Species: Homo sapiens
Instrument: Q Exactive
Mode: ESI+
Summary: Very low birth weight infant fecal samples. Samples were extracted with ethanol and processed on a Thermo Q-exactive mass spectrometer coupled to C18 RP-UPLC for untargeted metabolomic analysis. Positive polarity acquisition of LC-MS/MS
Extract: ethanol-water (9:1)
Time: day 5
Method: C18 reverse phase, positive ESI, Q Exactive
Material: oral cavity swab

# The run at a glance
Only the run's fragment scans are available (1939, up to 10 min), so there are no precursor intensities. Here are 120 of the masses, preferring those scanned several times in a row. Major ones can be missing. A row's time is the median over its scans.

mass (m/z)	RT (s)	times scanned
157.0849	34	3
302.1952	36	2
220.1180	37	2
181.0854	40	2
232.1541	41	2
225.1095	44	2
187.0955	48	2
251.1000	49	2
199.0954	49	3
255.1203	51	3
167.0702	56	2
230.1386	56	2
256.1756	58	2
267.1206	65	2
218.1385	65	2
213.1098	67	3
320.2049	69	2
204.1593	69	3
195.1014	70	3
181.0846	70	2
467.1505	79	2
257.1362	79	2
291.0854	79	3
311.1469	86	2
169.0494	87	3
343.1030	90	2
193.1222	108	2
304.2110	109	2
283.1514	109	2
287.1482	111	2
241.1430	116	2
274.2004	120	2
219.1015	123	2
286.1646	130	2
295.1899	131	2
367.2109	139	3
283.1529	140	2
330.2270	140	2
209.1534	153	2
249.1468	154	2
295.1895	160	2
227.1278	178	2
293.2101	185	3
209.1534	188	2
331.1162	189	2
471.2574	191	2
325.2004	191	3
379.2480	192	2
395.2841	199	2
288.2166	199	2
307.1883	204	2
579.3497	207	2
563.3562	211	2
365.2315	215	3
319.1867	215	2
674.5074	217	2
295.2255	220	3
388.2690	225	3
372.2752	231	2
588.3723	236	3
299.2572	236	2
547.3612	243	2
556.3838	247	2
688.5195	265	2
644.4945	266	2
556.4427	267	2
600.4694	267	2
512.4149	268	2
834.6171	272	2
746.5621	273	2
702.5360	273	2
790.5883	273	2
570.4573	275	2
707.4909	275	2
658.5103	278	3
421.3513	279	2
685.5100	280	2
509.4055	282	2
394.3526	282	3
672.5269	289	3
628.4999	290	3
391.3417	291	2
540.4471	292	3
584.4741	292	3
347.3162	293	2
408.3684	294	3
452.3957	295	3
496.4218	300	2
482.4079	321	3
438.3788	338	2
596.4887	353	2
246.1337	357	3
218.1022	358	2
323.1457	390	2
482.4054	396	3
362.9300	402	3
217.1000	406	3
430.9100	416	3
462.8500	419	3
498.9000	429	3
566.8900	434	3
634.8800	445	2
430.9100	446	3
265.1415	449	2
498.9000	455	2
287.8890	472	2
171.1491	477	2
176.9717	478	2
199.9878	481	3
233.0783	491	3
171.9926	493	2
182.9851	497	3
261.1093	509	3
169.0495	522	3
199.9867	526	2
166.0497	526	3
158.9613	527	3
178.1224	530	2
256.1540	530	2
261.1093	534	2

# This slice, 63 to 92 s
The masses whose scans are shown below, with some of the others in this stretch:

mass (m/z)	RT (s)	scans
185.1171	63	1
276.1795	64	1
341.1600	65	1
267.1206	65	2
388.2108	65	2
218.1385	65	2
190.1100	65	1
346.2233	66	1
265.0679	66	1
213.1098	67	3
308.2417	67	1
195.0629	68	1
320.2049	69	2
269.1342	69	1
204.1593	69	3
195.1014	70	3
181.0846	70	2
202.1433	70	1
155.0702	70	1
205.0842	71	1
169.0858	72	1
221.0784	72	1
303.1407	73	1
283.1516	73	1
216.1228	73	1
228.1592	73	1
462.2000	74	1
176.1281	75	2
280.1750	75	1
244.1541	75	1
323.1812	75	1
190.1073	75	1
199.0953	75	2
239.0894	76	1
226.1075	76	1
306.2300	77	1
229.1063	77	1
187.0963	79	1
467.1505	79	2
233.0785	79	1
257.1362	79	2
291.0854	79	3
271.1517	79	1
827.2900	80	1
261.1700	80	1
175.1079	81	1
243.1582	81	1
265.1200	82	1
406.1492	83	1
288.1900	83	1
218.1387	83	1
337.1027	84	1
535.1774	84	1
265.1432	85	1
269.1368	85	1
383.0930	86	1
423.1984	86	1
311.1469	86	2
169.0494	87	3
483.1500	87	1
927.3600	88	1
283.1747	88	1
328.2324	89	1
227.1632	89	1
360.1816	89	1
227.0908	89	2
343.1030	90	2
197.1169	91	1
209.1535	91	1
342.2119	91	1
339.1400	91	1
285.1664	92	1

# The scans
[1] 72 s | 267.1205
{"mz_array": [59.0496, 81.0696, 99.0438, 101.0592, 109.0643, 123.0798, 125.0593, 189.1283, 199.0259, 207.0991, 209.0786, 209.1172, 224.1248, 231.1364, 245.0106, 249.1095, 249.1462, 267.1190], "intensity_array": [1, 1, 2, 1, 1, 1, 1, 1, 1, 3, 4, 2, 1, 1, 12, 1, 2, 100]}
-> C12H20NaO5+; most likely C12H20O5 as [M+Na]+. No structure assigned. A better scan would help confirm this.

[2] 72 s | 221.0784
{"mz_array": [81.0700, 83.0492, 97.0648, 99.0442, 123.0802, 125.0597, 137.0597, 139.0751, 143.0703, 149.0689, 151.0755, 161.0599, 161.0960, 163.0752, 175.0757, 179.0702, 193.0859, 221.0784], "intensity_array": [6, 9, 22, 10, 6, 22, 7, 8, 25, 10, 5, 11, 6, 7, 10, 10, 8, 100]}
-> Fragment formulas: 143.0703 C7H11O3+, 125.0597 C7H9O2+, 97.0648 C6H9O+. Ion formula probably C10H14NaO4+.
Possible structures for C10H14O4 [M+Na]+ (probability):
  0.10 3,4-diacetylhexane-2,5-dione, CC(=O)C(C(C)=O)C(C(C)=O)C(C)=O
  0.90 something else

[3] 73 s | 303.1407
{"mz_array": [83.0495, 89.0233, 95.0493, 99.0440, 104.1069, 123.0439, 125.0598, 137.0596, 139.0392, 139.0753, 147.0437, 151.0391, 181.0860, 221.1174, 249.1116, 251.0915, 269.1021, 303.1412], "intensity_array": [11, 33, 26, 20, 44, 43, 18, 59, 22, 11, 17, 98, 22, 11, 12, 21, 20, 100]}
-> Ion formula probably C12H24NaO7+. Another ion of the same compound would help confirm this.

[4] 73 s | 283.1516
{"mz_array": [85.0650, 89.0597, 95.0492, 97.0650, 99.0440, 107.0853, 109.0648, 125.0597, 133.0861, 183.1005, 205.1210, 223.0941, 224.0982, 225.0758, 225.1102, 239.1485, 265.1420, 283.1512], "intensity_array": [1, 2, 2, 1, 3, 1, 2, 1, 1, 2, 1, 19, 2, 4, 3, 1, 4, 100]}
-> Assigned ions: 265.1420 C13H22NaO4+, 225.1102 C10H18NaO4+, 223.0941 C10H16NaO4+, 99.0440 C5H7O2+, 95.0492 C6H7O+, 89.0597 C4H9O2+. C13H24NaO5+; most likely C13H24O5 as [M+Na]+. No structure assigned.

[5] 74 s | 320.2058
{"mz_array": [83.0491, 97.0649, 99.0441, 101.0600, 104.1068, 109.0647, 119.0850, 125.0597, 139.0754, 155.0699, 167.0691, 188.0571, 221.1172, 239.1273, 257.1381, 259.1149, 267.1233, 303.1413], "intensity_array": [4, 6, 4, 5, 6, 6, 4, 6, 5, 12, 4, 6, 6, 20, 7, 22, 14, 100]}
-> Ion formula probably C15H30NO6+. Another ion of the same compound would help confirm this. Some main peaks are unassigned, so the spectrum may be mixed.

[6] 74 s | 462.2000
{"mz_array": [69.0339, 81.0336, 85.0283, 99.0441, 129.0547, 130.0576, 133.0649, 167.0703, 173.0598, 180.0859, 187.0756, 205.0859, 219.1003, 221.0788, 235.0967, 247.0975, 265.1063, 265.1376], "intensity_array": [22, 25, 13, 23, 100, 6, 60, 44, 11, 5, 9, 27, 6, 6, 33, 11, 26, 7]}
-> Assigned ions: 133.0649 C9H9O+, 129.0547 C6H9O3+. C20H32NO11+; most likely C20H28O11 as [M+NH4]+. No structure assigned.

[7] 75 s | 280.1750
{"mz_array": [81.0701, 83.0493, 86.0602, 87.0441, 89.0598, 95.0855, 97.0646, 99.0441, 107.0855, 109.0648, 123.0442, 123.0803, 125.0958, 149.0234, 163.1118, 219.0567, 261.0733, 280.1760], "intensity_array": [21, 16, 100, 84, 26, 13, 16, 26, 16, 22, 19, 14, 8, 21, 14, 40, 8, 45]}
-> Fragment formulas: 123.0442 C7H7O2+, 109.0648 C7H9O+, 99.0441 C5H7O2+, 89.0598 C4H9O2+, 87.0441 C4H7O2+, 81.0701 C6H9+. Ion formula probably C12H26NO6+.

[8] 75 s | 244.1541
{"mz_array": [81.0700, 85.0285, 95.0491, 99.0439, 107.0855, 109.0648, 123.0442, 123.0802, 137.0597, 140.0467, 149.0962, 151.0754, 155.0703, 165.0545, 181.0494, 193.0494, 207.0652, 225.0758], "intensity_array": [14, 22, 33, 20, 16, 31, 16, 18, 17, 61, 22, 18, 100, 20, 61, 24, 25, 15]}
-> Fragment formulas: 155.0703 C8H11O3+, 149.0962 C10H13O+, 109.0648 C7H9O+, 95.0491 C6H7O+. C12H22NO4+; most likely C12H18O4 as [M+NH4]+. No structure assigned.

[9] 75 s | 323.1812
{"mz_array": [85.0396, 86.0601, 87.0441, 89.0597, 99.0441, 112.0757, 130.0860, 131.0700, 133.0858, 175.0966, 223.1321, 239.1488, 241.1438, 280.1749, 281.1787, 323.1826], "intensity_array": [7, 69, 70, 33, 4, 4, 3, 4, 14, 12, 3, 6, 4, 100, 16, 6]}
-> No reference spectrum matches. Formula candidates: C13H27N2O7+, score 0.34. Precursor loses HNCO to 280.1749. Small ions: 89.0597 C4H9O2+, 87.0441 C4H7O2+, 86.0601 C4H8NO+, 85.0396 C3H5N2O+. Often a marker: 89.0597 (polyethylene glycol unit); isomers are possible.

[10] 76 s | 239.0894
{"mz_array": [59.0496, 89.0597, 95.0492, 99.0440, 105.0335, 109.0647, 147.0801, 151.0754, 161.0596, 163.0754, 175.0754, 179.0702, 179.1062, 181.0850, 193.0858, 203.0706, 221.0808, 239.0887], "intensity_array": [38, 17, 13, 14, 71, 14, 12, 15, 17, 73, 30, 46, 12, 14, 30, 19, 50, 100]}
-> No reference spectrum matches. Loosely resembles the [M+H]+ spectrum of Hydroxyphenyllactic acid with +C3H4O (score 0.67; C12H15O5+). No confident formula. Small ions: 89.0597 C4H9O2+, 59.0496 C3H7O+. Often a marker: 89.0597 (polyethylene glycol unit); isomers are possible.

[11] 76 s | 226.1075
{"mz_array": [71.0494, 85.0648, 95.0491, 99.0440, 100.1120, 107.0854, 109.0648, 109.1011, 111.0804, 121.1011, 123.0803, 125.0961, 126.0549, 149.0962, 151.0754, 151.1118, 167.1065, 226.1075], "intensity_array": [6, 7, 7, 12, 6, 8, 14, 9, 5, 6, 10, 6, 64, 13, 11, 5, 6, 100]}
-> C11H16NO4+; most likely C11H15NO4 as [M+H]+. No structure assigned. A better scan would help confirm this.

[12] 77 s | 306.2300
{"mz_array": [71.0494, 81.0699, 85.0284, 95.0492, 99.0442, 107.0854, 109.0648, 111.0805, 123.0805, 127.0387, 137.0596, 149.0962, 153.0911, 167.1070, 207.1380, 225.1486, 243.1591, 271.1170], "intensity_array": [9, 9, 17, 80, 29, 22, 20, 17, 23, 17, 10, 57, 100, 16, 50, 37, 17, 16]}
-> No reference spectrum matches. No confident formula. Small ions: 85.0284 C4H5O2+, 81.0699 C6H9+, 71.0494 C4H7O+.

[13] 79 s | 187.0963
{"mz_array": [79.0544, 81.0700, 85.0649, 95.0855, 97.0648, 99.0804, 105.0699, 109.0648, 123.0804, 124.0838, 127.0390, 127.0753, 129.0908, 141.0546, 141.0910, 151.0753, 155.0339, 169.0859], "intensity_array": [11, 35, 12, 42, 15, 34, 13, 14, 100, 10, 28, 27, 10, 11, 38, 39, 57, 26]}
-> Fragments: 151.0753 C9H11O2+, 141.0910 C8H13O2+, 95.0855 C7H11+, 81.0700 C6H9+. C9H15O4+; most likely C9H14O4 as [M+H]+. No structure assigned.

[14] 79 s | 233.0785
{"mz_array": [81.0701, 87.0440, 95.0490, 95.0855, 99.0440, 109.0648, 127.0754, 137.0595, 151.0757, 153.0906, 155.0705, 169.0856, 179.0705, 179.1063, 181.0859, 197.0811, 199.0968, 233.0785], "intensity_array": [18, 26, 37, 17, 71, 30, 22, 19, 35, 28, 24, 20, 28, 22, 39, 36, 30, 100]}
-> Ion formula probably C11H14NaO4+. A better scan would help confirm this.

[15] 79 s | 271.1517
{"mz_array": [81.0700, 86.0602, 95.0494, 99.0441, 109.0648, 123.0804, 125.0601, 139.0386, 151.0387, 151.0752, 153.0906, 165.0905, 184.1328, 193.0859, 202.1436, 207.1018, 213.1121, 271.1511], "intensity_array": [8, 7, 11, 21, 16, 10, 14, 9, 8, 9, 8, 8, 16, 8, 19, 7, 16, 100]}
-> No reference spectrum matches. No confident formula. Small ions: 86.0602 C4H8NO+, 81.0700 C6H9+.

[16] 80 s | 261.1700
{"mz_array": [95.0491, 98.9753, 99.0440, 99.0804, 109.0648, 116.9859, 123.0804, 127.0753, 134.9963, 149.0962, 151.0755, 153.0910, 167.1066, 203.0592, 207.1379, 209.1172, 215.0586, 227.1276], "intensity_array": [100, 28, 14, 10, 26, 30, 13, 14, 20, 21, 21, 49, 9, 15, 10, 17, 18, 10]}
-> Assigned ions: 209.1172 C12H17O3+, 149.0962 C10H13O+, 127.0753 C7H11O2+, 109.0648 C7H9O+, 99.0440 C5H7O2+, 95.0491 C6H7O+. Ion formula probably C13H25O5+.

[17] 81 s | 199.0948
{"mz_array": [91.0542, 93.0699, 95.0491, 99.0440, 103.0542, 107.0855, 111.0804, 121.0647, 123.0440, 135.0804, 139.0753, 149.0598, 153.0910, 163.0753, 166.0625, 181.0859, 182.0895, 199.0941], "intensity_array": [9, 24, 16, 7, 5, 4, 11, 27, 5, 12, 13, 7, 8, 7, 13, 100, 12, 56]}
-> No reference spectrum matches. No confident formula. Small ions: 93.0699 C7H9+, 91.0542 C7H7+.

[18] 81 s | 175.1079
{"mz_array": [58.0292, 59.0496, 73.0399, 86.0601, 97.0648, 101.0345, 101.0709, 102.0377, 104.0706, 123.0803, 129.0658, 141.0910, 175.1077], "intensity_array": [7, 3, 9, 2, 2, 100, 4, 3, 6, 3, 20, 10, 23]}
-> Fragments: 129.0658 C5H9N2O2+, 101.0345 C3H5N2O2+, 73.0399 C2H5N2O+, 58.0292 C2H4NO+. C7H15N2O3+; most likely C7H14N2O3 as [M+H]+. No structure assigned.
Possible structures for C7H14N2O3 [M+H]+ (probability):
  0.34 4,5-diethoxyimidazolidin-2-one, CCOC1NC(=O)NC1OCC
  0.66 something else

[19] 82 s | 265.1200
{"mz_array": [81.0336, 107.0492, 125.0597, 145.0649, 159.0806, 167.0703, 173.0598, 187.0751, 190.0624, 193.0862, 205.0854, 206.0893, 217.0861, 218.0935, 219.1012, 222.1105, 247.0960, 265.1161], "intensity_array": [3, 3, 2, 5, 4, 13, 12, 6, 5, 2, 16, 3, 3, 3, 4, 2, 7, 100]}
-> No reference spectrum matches. No confident formula.

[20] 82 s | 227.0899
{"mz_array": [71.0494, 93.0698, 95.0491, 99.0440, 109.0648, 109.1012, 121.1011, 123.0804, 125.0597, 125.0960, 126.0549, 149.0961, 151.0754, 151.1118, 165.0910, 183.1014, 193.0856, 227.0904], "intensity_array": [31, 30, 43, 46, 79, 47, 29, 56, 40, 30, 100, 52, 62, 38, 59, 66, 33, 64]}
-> C11H15O5+; most likely C11H14O5 as [M+H]+. No structure assigned. A better scan would help confirm this.

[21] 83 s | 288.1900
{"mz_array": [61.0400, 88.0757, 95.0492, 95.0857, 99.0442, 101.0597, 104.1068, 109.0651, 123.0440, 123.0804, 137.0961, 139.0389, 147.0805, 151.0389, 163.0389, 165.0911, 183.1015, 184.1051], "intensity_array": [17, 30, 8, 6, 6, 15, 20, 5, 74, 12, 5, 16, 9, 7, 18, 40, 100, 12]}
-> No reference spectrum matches. No confident formula. Small ions: 104.1068 C5H14NO+, 95.0857 C7H11+, 88.0757 C4H10NO+. Often a marker: 104.1068 (choline); isomers are possible.

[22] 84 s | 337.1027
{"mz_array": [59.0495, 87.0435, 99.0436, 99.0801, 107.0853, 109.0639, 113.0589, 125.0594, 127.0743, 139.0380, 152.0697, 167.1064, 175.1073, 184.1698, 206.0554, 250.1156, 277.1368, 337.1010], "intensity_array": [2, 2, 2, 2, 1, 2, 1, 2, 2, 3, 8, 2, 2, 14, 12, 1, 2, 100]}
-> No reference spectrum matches. No confident formula. Small ions: 107.0853 C8H11+, 87.0435 C4H7O2+, 59.0495 C3H7O+.

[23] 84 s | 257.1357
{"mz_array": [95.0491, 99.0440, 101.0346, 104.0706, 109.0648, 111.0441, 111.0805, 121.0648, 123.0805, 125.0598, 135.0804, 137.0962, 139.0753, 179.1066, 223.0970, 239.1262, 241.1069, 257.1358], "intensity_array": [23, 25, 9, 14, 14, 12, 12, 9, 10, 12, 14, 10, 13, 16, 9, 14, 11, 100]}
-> Ion formula probably C11H22NaO5+. A better scan would help confirm this.

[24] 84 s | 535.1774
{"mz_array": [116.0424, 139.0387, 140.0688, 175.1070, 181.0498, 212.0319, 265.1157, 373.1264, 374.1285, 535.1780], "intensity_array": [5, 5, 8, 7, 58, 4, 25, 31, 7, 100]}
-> Ion formula probably C24H32NaO12+. A better scan would help confirm this.

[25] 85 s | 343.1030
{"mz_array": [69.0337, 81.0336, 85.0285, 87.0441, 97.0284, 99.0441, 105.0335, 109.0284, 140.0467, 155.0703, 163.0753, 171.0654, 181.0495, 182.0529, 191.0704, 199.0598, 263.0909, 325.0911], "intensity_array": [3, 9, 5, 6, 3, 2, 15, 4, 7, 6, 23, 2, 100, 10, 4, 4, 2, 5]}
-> Fragments: 181.0495 C9H9O4+, 163.0753 C10H11O2+, 155.0703 C8H11O3+, 105.0335 C7H5O+, 87.0441 C4H7O2+, 81.0336 C5H5O+. [M+H-H2O]+ of C15H20O10; a weak lead is COc1cc(C(=O)OCC2OC(O)C(O)C(O)C2O)cc(OC)c1O or something close to it. Likely class: Tannins.

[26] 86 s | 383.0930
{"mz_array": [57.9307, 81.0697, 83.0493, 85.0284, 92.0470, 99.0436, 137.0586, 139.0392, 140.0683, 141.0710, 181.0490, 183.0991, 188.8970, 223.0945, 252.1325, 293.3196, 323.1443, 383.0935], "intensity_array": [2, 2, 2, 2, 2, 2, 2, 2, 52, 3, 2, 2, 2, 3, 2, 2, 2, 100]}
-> Composition C15H20NaO10+; not identified further. A better scan would help confirm this.

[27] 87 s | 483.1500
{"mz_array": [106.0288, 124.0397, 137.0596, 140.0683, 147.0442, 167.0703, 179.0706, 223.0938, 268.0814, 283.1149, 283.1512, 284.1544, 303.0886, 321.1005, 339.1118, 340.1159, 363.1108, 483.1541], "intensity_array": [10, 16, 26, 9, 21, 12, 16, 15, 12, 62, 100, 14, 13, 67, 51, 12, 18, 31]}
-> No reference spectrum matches. No confident formula. Precursor loses C6H12O6 to 303.0886. Small ions: 124.0397 C6H6NO2+.

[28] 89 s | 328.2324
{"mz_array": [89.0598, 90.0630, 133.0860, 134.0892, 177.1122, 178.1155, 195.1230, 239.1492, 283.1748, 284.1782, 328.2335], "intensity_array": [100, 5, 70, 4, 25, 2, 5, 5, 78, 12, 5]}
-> Fragments: 283.1748 C12H27O7+, 133.0860 C6H13O3+, 89.0598 C4H9O2+. Tentatively CCOCCOCCOCCOCCOCCOCCO (C14H30O7, [M+NH4]+). Likely class: Organooxygen compounds.
Possible structures for C14H30O7 [M+NH4]+ (probability):
  0.63 CCOCCOCCOCCOCCOCCOCCO
  0.37 something else

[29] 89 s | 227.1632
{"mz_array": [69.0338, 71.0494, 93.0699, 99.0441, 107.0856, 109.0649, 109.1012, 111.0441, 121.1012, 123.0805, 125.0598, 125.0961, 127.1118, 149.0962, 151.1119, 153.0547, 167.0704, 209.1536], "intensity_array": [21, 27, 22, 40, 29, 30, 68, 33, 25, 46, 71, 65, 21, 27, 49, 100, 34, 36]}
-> Assigned product ions: 209.1536 C13H21O2+, 151.1119 C10H15O+, 125.0598 C7H9O2+, 111.0441 C6H7O2+, 109.1012 C8H13+, 99.0441 C5H7O2+. C13H23O3+; most likely C13H22O3 as [M+H]+. No structure assigned.

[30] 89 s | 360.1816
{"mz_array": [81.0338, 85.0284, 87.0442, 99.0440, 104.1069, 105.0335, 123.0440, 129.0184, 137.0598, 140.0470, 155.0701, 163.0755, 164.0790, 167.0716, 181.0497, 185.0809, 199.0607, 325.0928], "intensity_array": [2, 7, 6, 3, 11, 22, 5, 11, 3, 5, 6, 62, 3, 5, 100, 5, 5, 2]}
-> Fragment formulas: 181.0497 C9H9O4+, 163.0755 C10H11O2+, 129.0184 C5H5O4+, 105.0335 C7H5O+, 87.0442 C4H7O2+, 85.0284 C4H5O2+. C20H26NO5+; most likely C20H22O5 as [M+NH4]+. No structure assigned.
Possible structures for C20H22O5 [M+NH4]+ (probability):
  0.09 Di(propylene glycol) dibenzoate, CC(COCC(C)OC(=O)c1ccccc1)OC(=O)c1ccccc1
  0.04 2-(2-benzoyloxypropoxy)propyl benzoate, CC(COC(=O)c1ccccc1)OCC(C)OC(=O)c1ccccc1
  0.04 3-(3-benzoyloxypropoxy)propyl benzoate, O=C(OCCCOCCCOC(=O)c1ccccc1)c1ccccc1
  0.83 something else

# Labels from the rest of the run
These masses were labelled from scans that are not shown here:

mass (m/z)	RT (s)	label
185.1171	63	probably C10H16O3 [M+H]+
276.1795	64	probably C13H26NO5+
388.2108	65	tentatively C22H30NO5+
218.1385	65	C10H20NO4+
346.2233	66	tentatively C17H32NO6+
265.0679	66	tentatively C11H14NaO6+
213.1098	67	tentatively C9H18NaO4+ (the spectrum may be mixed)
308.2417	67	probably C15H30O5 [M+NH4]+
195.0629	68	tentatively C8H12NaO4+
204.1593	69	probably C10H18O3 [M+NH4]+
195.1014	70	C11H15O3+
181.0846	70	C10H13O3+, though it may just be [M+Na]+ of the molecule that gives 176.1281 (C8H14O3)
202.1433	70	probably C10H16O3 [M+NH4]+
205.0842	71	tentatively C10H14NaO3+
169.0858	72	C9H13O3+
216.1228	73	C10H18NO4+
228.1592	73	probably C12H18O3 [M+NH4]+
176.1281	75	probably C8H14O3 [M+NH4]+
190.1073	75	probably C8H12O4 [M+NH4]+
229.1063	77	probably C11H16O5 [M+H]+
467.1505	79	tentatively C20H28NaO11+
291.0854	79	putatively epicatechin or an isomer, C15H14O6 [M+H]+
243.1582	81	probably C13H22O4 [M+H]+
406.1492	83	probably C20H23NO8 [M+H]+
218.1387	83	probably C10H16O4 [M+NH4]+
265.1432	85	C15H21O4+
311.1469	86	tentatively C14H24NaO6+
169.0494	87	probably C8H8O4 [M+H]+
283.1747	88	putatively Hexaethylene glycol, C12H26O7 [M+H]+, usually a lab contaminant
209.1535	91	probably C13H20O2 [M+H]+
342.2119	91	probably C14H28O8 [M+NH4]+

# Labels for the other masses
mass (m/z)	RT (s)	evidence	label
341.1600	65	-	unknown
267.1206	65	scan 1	probably C12H20O5 [M+Na]+
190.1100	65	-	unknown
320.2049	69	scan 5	tentatively C15H30NO6+ (the spectrum may be mixed)
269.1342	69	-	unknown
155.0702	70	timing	probably [M+H-H2O]+ of the molecule that gives 190.1073 (C8H12O4)
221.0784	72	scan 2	tentatively C10H14NaO4+
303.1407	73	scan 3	tentatively C12H24NaO7+
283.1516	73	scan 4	probably C13H24O5 [M+Na]+
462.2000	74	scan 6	probably C20H28O11 [M+NH4]+
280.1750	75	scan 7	tentatively C12H26NO6+
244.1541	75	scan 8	probably C12H18O4 [M+NH4]+
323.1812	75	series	likely a PEG-type polymer or detergent, in a series with steps of C2H4O
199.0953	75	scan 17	unknown
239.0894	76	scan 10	unknown
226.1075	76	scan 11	probably C11H15NO4 [M+H]+
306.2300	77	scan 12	unknown
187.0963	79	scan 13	probably C9H14O4 [M+H]+
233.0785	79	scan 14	tentatively C11H14NaO4+
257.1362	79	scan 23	tentatively C11H22NaO5+
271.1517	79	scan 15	unknown
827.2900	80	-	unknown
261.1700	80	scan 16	tentatively C13H25O5+
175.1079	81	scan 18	probably C7H14N2O3 [M+H]+
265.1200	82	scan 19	unknown
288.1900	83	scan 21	unknown
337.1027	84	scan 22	unknown
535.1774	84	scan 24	tentatively C24H32NaO12+
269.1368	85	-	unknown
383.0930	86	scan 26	probably C15H20NaO10+
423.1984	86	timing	probably [2M+Na]+ of the molecule that gives 218.1387 (C10H16O4)
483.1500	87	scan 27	unknown
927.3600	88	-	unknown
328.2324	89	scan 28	tentatively CCOCCOCCOCCOCCOCCOCCO, C14H30O7 [M+NH4]+, usually a lab contaminant
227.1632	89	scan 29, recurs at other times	probably C13H22O3 [M+H]+ (perhaps background, or a peak's tail)
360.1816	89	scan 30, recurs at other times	probably C20H22O5 [M+NH4]+ (perhaps background, or a peak's tail)
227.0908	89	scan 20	probably C11H14O5 [M+H]+
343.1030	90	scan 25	tentatively COc1cc(C(=O)OCC2OC(O)C(O)C(O)C2O)cc(OC)c1O or an isomer, C15H20O10 [M+H-H2O]+
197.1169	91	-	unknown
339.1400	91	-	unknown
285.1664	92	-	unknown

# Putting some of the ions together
- At 75 s, 2 masses probably come from one molecule, C8H12O4: 190.1073 [M+NH4]+ and 155.0702 [M+H-H2O]+.
- At 83 s, 2 masses probably come from one molecule, C10H16O4: 218.1387 [M+NH4]+ and 423.1984 [2M+Na]+.